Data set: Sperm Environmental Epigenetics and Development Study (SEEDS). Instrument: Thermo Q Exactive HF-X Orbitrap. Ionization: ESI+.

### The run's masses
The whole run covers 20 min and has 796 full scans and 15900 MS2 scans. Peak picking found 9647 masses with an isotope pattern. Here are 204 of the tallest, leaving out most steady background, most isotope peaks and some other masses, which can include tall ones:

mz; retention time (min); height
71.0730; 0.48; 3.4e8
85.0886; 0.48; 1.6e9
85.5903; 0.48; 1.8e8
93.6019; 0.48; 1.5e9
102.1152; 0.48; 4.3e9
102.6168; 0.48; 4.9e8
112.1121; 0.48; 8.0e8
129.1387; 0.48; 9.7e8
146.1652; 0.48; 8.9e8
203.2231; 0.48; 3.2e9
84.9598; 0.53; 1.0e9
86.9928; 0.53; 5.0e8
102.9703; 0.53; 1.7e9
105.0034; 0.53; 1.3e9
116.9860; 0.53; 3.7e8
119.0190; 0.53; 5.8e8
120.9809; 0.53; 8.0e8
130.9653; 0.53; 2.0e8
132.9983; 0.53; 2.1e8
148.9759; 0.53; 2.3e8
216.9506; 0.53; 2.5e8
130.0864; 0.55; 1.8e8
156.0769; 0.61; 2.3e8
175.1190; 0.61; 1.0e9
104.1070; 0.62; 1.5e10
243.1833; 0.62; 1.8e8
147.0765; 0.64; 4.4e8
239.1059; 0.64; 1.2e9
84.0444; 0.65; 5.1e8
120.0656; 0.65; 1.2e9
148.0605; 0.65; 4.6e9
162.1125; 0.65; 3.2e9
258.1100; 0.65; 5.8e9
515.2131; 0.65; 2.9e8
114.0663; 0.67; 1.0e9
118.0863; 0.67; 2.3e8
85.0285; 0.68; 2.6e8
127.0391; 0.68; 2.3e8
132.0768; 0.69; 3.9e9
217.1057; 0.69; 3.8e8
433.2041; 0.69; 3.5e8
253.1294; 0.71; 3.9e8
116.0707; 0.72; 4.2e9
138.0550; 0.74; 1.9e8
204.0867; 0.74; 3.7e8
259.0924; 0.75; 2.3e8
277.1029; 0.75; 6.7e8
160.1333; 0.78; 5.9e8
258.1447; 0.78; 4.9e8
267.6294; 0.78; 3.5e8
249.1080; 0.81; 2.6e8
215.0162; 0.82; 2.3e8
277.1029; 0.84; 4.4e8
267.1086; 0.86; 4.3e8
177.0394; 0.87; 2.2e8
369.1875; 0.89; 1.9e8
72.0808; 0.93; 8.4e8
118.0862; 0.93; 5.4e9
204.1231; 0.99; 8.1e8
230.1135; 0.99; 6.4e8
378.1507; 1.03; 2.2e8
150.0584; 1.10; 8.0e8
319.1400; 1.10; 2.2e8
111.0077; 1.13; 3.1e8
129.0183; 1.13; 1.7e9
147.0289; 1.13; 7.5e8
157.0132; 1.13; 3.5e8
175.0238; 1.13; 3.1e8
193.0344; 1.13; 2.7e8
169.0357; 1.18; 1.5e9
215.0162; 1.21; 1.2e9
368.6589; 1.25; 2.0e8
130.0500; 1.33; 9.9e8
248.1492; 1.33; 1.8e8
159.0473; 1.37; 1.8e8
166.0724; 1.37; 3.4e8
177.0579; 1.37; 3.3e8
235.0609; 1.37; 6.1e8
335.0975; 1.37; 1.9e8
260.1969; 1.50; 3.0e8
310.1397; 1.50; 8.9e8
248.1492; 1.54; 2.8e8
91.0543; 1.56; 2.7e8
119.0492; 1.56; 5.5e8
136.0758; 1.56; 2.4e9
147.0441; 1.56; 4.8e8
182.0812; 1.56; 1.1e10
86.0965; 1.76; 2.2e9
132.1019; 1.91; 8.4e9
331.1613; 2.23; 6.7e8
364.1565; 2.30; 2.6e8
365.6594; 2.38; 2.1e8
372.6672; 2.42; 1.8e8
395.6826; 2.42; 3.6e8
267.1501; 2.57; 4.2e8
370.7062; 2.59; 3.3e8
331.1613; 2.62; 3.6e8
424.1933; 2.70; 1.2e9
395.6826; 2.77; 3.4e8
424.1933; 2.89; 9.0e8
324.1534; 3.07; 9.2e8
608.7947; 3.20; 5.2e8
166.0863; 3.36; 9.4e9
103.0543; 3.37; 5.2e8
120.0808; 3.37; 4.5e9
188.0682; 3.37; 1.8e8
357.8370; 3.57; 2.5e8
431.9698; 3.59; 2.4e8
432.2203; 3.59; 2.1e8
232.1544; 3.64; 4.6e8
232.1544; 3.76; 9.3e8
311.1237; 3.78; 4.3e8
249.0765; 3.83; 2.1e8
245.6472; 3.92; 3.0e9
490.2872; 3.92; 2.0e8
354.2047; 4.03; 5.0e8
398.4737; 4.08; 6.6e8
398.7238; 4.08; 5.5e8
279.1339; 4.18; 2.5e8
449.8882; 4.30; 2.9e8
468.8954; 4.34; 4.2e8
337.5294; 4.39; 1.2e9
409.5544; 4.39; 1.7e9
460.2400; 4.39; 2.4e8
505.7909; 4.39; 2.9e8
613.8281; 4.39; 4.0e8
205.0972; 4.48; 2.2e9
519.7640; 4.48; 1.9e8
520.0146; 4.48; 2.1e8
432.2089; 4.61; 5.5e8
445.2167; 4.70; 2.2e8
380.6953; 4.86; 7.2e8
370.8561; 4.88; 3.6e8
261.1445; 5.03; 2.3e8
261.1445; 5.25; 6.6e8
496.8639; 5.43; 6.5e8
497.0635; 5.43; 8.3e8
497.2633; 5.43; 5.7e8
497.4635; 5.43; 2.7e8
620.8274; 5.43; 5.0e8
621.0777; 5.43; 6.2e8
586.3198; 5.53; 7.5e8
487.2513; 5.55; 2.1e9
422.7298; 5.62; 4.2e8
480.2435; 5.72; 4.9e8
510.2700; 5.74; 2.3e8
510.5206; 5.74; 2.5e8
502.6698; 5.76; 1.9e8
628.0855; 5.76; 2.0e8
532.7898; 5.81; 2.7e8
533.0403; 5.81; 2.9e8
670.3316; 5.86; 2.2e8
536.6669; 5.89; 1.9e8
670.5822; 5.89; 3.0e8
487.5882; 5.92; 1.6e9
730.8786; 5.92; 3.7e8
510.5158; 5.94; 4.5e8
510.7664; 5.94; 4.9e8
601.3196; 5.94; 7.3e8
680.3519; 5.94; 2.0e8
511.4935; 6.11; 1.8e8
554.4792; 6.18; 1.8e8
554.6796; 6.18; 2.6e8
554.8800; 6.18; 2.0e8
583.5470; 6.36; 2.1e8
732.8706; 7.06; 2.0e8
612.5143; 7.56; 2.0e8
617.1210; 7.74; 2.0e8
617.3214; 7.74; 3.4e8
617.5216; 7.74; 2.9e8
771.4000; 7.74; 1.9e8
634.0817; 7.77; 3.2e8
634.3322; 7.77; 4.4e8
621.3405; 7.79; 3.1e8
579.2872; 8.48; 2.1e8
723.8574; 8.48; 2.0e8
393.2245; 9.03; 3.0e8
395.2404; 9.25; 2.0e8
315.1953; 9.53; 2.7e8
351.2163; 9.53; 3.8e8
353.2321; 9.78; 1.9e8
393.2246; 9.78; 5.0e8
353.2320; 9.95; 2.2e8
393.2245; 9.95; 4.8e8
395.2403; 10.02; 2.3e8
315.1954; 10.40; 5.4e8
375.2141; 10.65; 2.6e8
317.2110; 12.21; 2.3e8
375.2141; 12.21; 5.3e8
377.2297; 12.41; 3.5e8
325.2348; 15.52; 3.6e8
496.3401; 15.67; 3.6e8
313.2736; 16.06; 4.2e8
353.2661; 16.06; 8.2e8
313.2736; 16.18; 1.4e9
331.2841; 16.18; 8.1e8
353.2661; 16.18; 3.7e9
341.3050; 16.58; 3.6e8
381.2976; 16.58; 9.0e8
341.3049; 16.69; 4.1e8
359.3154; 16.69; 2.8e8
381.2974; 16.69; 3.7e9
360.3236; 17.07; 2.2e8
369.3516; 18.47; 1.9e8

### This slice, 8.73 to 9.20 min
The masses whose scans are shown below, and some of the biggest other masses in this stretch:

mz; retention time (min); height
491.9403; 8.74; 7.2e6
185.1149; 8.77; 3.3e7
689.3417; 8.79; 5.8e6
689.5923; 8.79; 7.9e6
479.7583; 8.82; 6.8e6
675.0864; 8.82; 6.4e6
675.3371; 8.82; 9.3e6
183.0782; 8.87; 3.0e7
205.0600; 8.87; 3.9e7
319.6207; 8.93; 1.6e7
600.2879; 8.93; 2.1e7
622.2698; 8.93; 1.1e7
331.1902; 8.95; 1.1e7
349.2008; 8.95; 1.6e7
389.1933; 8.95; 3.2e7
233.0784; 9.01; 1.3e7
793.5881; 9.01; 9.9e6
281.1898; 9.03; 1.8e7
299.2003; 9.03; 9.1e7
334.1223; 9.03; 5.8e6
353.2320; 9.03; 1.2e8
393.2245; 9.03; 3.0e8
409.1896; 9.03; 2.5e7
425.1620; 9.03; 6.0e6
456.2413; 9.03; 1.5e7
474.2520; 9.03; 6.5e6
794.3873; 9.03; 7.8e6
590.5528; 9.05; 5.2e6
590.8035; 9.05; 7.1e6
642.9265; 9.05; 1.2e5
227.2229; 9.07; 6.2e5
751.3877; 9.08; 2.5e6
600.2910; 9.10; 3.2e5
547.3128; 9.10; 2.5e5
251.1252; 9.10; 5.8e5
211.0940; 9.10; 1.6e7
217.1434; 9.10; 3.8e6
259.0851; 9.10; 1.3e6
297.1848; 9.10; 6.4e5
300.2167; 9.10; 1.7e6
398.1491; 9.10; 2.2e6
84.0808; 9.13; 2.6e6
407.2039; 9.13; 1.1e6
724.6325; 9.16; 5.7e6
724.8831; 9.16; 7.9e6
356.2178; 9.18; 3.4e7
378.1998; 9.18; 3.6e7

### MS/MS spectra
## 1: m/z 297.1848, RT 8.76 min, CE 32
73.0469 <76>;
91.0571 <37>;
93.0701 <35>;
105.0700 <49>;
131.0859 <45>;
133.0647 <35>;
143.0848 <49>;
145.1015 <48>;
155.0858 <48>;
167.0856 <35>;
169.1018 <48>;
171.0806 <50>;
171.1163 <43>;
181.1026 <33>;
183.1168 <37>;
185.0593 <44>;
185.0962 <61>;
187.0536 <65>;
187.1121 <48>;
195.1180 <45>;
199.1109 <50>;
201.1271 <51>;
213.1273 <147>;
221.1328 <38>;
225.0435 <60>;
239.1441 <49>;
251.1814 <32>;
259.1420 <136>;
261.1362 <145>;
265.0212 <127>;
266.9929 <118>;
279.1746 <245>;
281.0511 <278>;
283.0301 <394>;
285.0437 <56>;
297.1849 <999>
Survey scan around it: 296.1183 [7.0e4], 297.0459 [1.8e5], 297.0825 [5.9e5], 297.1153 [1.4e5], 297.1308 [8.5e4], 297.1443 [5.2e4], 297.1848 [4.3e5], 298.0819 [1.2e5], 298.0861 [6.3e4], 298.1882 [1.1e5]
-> Ion formula probably C20H25O2+. The spectrum may be mixed.

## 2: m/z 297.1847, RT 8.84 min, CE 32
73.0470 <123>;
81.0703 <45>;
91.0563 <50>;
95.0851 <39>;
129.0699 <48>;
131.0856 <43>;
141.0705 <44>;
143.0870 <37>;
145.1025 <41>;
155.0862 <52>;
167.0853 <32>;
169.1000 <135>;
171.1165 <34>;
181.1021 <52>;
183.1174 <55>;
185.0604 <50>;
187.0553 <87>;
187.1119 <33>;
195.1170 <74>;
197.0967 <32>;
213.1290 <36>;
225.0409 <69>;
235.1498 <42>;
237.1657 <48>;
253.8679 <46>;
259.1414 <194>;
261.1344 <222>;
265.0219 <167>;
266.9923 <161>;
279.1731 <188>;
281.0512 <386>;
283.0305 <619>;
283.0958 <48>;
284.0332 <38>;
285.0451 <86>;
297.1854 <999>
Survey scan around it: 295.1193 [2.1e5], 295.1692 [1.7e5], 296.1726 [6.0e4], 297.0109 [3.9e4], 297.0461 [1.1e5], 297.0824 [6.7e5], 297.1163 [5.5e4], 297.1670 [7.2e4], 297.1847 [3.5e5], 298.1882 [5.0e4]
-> The ion is C20H25O2+. This scan alone may not settle the call. The spectrum may be mixed.

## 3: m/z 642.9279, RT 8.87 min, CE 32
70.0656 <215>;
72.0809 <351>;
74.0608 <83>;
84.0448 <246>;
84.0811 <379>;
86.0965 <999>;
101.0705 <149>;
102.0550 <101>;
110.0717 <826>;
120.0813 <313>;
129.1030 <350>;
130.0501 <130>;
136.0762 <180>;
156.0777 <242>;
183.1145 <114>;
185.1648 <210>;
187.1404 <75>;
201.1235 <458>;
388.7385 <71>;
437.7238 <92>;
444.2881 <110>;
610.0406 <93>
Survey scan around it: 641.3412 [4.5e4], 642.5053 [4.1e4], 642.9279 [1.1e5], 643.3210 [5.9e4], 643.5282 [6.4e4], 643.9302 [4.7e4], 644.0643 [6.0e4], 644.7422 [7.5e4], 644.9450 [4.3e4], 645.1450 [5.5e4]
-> By mass alone: 136.0762 C8H10NO+, 130.0501 C5H8NO3+, 120.0813 C8H10N+, 110.0717 C5H8N3+, 102.0550 C4H8NO2+, 101.0705 C4H9N2O+, 86.0965 C5H12N+, 84.0811 C5H10N+, 84.0448 C4H6NO+, 72.0809 C4H10N+, 70.0656 C4H8N+. No formula scored well. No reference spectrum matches. The spectrum may be mixed.

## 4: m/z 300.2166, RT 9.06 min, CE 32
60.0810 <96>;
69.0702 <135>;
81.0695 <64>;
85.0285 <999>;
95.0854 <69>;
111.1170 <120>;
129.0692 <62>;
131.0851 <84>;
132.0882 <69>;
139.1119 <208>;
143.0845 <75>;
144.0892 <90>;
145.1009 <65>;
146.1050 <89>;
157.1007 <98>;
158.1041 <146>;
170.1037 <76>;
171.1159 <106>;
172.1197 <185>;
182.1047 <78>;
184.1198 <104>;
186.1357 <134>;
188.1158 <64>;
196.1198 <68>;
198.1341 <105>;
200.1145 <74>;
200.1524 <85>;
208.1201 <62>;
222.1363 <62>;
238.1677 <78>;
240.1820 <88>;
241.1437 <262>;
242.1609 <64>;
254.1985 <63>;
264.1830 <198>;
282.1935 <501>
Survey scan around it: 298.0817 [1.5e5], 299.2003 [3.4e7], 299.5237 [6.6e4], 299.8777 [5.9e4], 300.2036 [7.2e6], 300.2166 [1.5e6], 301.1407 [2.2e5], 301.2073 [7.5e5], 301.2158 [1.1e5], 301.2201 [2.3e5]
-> By mass alone: 172.1197 C6H14N5O+, 139.1119 C9H15O+, 111.1170 C8H15+, 95.0854 C7H11+, 85.0285 C4H5O2+, 81.0695 C6H9+, 69.0702 C5H9+, 60.0810 C3H10N+. No formula scored well. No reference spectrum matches. The spectrum may be mixed.

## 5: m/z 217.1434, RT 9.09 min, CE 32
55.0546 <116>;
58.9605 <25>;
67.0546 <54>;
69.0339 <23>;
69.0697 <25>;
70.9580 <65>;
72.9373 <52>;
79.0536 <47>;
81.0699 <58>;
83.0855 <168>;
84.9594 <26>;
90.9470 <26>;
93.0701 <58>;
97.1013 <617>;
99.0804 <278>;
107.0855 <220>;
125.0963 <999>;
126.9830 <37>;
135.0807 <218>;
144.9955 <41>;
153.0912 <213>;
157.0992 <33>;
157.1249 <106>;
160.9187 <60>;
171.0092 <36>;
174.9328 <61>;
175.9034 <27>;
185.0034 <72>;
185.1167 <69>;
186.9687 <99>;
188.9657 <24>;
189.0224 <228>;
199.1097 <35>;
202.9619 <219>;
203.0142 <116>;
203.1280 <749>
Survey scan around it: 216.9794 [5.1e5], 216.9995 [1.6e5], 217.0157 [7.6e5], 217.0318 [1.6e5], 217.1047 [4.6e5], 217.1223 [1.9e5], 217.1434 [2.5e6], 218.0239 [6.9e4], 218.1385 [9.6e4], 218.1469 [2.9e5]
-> Tentatively Dimethyl azelate, COC(=O)CCCCCCCC(=O)OC (C11H20O4, [M+H]+). (p = 0.59). Class: Fatty Acyls.
Assigned peaks: 203.1280: C10H19O4+ | 185.1167: C10H17O3+ | 153.0912: C9H13O2+ | 135.0807: C9H11O+ | 125.0963: C8H13O+ | 107.0855: C8H11+ | 99.0804: C6H11O+ | 97.1013: C7H13+ | 93.0701: C7H9+ | 83.0855: C6H11+ | 81.0699: C6H9+ | 79.0536: C6H7+ | 67.0546: C5H7+ | 55.0546: C4H7+
Ranked candidates for C11H20O4 [M+H]+: 59% Dimethyl azelate, COC(=O)CCCCCCCC(=O)OC | 4% 10-Methoxy-10-oxodecanoic acid, COC(=O)CCCCCCCCC(=O)O | 37% none of these

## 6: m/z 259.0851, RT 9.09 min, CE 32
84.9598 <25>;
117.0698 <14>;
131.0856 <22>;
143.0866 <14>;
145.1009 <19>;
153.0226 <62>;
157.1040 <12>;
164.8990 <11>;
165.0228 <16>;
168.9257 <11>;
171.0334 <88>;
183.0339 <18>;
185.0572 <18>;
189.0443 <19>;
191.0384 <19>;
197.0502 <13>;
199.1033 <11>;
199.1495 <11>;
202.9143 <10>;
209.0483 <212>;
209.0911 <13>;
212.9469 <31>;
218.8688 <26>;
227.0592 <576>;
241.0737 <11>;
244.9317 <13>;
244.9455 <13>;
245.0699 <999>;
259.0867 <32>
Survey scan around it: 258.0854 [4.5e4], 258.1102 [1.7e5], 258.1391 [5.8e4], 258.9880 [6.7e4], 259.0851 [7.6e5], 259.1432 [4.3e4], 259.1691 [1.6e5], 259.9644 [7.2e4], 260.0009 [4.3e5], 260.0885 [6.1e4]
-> Likely metal adduct ion. (p = 0.89)

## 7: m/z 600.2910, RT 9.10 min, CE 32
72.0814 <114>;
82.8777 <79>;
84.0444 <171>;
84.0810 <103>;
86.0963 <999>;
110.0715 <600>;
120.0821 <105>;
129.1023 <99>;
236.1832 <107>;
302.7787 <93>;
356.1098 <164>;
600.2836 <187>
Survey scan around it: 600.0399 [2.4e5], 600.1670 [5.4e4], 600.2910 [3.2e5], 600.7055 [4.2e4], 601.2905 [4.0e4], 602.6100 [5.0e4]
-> By mass alone: 129.1023 C6H13N2O+, 110.0715 C5H8N3+, 86.0963 C5H12N+, 84.0810 C5H10N+, 84.0444 C4H6NO+, 72.0814 C4H10N+. No formula scored well. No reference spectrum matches. The spectrum may be mixed.

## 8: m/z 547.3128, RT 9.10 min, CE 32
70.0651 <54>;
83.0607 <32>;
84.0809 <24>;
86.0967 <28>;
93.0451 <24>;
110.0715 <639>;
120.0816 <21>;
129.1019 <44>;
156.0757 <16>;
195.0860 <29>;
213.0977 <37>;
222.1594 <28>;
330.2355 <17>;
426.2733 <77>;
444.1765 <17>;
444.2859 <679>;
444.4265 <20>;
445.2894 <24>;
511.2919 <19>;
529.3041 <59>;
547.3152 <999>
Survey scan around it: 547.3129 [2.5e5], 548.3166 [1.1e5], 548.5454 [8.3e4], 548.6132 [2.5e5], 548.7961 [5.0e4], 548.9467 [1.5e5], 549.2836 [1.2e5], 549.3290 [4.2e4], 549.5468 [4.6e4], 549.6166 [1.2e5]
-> The ion is C28H43N4O7+. (p = 0.97). Class: Carboxylic acids and derivatives. This scan alone may not settle the call.
Assigned peaks: 547.3152: precursor | 529.3041: C28H41N4O6+ | 444.2859: C25H38N3O4+ | 426.2733: C22H38N2O6+• | 222.1594: C12H20N3O+ | 195.0860: C7H15O6+ | 129.1019: C6H13N2O+ | 110.0715: C5H8N3+ | 86.0967: C5H12N+ | 83.0607: C4H7N2+ | 70.0651: C4H8N+

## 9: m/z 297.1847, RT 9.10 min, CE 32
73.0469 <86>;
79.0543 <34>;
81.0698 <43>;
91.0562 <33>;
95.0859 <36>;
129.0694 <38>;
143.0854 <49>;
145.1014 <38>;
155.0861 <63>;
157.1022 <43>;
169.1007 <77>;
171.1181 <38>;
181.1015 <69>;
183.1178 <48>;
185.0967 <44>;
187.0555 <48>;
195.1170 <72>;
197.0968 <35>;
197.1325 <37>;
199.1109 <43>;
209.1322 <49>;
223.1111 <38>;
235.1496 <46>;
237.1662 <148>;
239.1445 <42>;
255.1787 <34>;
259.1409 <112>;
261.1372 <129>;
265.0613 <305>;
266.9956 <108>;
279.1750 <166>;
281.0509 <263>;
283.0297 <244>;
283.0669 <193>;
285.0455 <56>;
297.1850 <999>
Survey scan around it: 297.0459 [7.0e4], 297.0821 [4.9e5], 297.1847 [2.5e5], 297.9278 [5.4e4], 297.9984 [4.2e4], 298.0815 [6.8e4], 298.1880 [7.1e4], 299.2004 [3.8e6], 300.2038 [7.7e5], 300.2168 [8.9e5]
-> Ion formula probably C20H25O2+. The spectrum may be mixed.

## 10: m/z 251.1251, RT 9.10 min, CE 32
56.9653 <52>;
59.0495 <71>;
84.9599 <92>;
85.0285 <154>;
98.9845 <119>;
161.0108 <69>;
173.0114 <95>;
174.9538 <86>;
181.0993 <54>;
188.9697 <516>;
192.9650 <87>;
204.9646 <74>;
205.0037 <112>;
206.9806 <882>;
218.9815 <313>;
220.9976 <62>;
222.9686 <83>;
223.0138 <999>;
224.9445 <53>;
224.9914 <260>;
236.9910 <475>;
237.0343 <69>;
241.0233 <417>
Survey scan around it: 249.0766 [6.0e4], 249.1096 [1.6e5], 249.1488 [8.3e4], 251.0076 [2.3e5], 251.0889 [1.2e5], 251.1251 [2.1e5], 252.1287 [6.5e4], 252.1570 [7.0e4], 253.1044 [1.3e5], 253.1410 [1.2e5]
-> By mass alone: 85.0285 C4H5O2+, 59.0495 C3H7O+. No formula scored well. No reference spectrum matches. The spectrum may be mixed.

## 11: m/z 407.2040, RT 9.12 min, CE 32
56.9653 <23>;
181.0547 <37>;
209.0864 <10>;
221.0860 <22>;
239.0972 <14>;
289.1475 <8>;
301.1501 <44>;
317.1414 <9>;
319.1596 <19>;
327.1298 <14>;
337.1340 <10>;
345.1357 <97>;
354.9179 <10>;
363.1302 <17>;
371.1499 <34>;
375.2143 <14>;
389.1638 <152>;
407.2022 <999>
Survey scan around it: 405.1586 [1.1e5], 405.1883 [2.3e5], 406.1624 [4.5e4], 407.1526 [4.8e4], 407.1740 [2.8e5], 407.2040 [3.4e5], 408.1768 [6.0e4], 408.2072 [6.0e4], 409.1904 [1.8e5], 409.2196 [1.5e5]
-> Ion formula probably C20H32NaO7+. This ion alone may not settle the call.

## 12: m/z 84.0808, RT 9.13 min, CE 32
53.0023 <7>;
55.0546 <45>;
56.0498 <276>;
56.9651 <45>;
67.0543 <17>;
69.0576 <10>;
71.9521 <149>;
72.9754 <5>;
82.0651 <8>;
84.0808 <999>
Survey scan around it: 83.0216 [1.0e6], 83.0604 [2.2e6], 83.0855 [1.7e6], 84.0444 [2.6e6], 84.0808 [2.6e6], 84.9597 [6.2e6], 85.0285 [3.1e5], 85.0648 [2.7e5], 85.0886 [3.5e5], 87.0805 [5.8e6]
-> The ion is C5H10N+. (p = 1.00).
Assigned peaks: 84.0808: precursor | 67.0543: C5H7+ | 56.0498: C3H6N+ | 55.0546: C4H7+
Ranked candidates: 19% Prolinol, OCC1CCCN1 as [M+H-H2O]+ | 10% piperidin-3-ol, OC1CCCNC1 as [M+H-H2O]+ | 5% Tetrahydropyridine, C1=CNCCC1 as [M+H]+ | 66% none of these

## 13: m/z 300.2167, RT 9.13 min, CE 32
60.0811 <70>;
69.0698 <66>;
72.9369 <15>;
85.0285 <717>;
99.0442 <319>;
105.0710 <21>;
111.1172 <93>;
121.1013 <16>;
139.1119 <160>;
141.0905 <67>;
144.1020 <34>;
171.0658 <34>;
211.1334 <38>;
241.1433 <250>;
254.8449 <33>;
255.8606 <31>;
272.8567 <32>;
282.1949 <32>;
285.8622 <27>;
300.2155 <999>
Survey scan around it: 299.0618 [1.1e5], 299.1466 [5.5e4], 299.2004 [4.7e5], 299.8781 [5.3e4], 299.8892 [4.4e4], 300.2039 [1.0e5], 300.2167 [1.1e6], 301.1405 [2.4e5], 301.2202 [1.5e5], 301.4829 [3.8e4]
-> Fragments are those of a acylcarnitine. Mass fits CAR 9:1, C16H29NO4, as [M+H]+.
Assigned peaks: 300.2155: precursor | 241.1433: C13H21O4+ | 211.1334: C12H19O3+ | 171.0658: C8H11O4+ | 144.1020: C7H14NO2+ | 141.0905: C8H13O2+ | 139.1119: C9H15O+ | 111.1172: C8H15+ | 99.0442: C5H7O2+ | 85.0285: C4H5O2+ | 69.0698: C5H9+ | 60.0811: C3H10N+

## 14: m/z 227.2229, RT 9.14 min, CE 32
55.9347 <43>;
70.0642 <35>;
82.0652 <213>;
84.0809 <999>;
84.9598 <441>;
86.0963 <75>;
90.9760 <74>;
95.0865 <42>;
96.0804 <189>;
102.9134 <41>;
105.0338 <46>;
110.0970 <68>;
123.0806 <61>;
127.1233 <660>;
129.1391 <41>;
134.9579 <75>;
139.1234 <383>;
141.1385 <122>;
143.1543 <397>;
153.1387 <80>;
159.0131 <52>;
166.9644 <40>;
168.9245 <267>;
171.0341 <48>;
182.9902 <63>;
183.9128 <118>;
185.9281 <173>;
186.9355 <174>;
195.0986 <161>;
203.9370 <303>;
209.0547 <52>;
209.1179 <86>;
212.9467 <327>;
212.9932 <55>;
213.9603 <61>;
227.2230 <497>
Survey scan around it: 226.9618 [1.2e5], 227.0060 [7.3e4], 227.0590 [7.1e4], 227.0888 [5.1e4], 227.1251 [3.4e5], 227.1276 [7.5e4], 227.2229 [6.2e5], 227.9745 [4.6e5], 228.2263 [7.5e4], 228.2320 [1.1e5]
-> Ion formula probably C12H27N4+. (p = 0.66) The spectrum may be mixed.
Assigned peaks: 227.2230: precursor | 153.1387: C9H17N2+ | 143.1543: C8H19N2+ | 141.1385: C8H17N2+ | 139.1234: C8H15N2+ | 129.1391: C7H17N2+ | 127.1233: C7H15N2+ | 110.0970: C7H12N+ | 96.0804: C6H10N+ | 95.0865: C7H11+ | 86.0963: C5H12N+ | 84.0809: C5H10N+ | 82.0652: C5H8N+
Ranked candidates for C12H26N4 [M+H]+: 24% 1,5,9,13-tetrazacyclohexadec-13-ene, C1=NCCCNCCCNCCCNCC1 | 10% 1,5,8,12-tetrazabicyclo[10.2.2]hexadecane, C1CNCCNCCCN2CCN(C1)CC2 | 6% 1,4,8,11-tetrazabicyclo[6.6.2]hexadecane, C1CNCCN2CCCNCCN(C1)CC2 | 60% none of these

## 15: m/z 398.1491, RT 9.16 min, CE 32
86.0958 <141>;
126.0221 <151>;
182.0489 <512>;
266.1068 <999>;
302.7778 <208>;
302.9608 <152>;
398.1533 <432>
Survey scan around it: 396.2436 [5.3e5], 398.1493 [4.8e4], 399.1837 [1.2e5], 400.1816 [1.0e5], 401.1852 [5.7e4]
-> Ion C16H24N5O5S+, likely [M+H]+ of C16H23N5O5S; structure open. (p = 0.72).
Assigned peaks: 398.1533: precursor | 266.1068: C11H16N5OS+ | 126.0221: C2H8NO3S+ | 86.0958: C5H12N+
Ranked candidates for C16H23N5O5S [M+H]+: 28% 2-Methylthioribosyl-trans-zeatin, CSc1nc(NCC=C(C)CO)c2ncn(C3OC(CO)C(O)C3O)c2n1 | 13% CSc1nc(NC(O)C=C(C)C)c2ncn(C3OC(CO)C(O)C3O)c2n1 | 9% CSc1nc(NC=CCCCO)c2ncn(C3OC(CO)C(O)C3O)c2n1 | 4% C=C(C)CC(O)Nc1nc(SC)nc2c1ncn2C1OC(CO)C(O)C1O | 4% C=C(C)CC(O)N(SC)c1ncnc2c1ncn2C1OC(CO)C(O)C1O | 42% none of these

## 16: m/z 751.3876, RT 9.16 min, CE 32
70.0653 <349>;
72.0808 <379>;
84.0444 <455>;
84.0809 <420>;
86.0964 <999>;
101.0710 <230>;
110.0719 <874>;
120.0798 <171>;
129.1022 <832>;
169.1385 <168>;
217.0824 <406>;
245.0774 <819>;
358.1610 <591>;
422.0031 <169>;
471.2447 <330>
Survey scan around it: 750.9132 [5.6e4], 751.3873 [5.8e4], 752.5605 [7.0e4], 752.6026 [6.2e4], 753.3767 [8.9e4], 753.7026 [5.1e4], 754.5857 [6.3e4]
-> Ion C35H55N6O12+, likely [M+H]+ of C35H54N6O12; structure open. This scan alone may not settle the call. (p = 0.84).
Assigned peaks: 358.1610: C15H24N3O7+ | 217.0824: C8H13N2O5+ | 129.1022: C6H13N2O+ | 110.0719: C5H8N3+ | 101.0710: C4H9N2O+ | 86.0964: C5H12N+ | 84.0809: C5H10N+ | 84.0444: C4H6NO+ | 72.0808: C4H10N+ | 70.0653: C4H8N+

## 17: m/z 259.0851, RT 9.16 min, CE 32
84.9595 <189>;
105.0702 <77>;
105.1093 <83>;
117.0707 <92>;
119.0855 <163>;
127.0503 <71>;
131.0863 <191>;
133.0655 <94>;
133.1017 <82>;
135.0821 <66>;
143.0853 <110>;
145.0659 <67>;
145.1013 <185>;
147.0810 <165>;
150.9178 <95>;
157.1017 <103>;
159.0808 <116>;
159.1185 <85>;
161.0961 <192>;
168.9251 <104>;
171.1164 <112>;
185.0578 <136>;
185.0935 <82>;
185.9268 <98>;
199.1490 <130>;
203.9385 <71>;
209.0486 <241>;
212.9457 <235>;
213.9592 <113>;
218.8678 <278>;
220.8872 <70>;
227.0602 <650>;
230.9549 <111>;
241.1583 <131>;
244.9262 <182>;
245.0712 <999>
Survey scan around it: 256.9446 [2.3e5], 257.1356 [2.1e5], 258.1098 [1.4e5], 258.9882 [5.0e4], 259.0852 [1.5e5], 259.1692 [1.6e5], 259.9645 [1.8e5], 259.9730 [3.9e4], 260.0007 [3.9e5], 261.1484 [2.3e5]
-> Likely metal adduct ion. This scan alone may not settle the call. (p = 0.87) The spectrum may be mixed.

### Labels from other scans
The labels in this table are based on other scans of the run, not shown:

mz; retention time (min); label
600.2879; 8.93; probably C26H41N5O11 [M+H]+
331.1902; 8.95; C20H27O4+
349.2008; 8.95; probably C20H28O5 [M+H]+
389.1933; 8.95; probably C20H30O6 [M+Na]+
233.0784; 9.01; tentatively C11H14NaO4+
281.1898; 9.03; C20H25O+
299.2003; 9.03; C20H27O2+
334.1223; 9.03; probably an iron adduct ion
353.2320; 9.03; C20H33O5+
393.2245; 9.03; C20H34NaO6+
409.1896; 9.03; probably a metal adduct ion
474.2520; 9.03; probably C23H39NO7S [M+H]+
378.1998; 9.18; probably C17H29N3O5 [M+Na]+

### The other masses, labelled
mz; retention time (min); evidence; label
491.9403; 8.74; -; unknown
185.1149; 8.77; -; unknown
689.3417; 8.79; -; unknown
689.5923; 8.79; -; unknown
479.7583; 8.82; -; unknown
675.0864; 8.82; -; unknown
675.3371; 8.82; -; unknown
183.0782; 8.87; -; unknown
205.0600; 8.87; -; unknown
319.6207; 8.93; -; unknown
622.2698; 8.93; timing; probably [M+Na]+ of the molecule that gives 600.2879 (C26H41N5O11)
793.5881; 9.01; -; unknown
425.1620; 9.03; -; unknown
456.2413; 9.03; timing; probably [M+H-H2O]+ of the molecule that gives 474.2520 (C23H39NO7S)
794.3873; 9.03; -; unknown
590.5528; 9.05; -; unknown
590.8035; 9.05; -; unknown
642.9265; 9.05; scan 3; unknown
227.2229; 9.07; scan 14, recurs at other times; tentatively C12H27N4+ (the spectrum may be mixed) (perhaps background, or a peak's tail)
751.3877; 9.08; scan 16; probably C35H54N6O12 [M+H]+
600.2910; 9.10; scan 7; unknown
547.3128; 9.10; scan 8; probably C28H43N4O7+
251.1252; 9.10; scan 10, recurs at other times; unknown (perhaps background, or a peak's tail)
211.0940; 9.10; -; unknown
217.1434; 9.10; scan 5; tentatively Dimethyl azelate, C11H20O4 [M+H]+
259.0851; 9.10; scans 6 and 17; probably a metal adduct ion
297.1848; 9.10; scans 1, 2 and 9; tentatively C20H25O2+ (the spectrum may be mixed)
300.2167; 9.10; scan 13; CAR 9:1, C16H29NO4 [M+H]+
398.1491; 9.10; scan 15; probably C16H23N5O5S [M+H]+
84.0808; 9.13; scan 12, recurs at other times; C5H10N+ (perhaps background, or a peak's tail)
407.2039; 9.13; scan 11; tentatively C20H32NaO7+
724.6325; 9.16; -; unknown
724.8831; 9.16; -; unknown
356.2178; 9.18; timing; probably [M+H]+ of the molecule that gives 378.1998 (C17H29N3O5)

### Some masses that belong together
- At 8.93 min, 2 masses probably come from one molecule, C26H41N5O11: 600.2879 [M+H]+ and 622.2698 [M+Na]+.
- At 9.03 min, 2 masses probably come from one molecule, C23H39NO7S: 474.2520 [M+H]+ and 456.2413 [M+H-H2O]+.
- At 9.18 min, 2 masses probably come from one molecule, C17H29N3O5: 378.1998 [M+Na]+ and 356.2178 [M+H]+.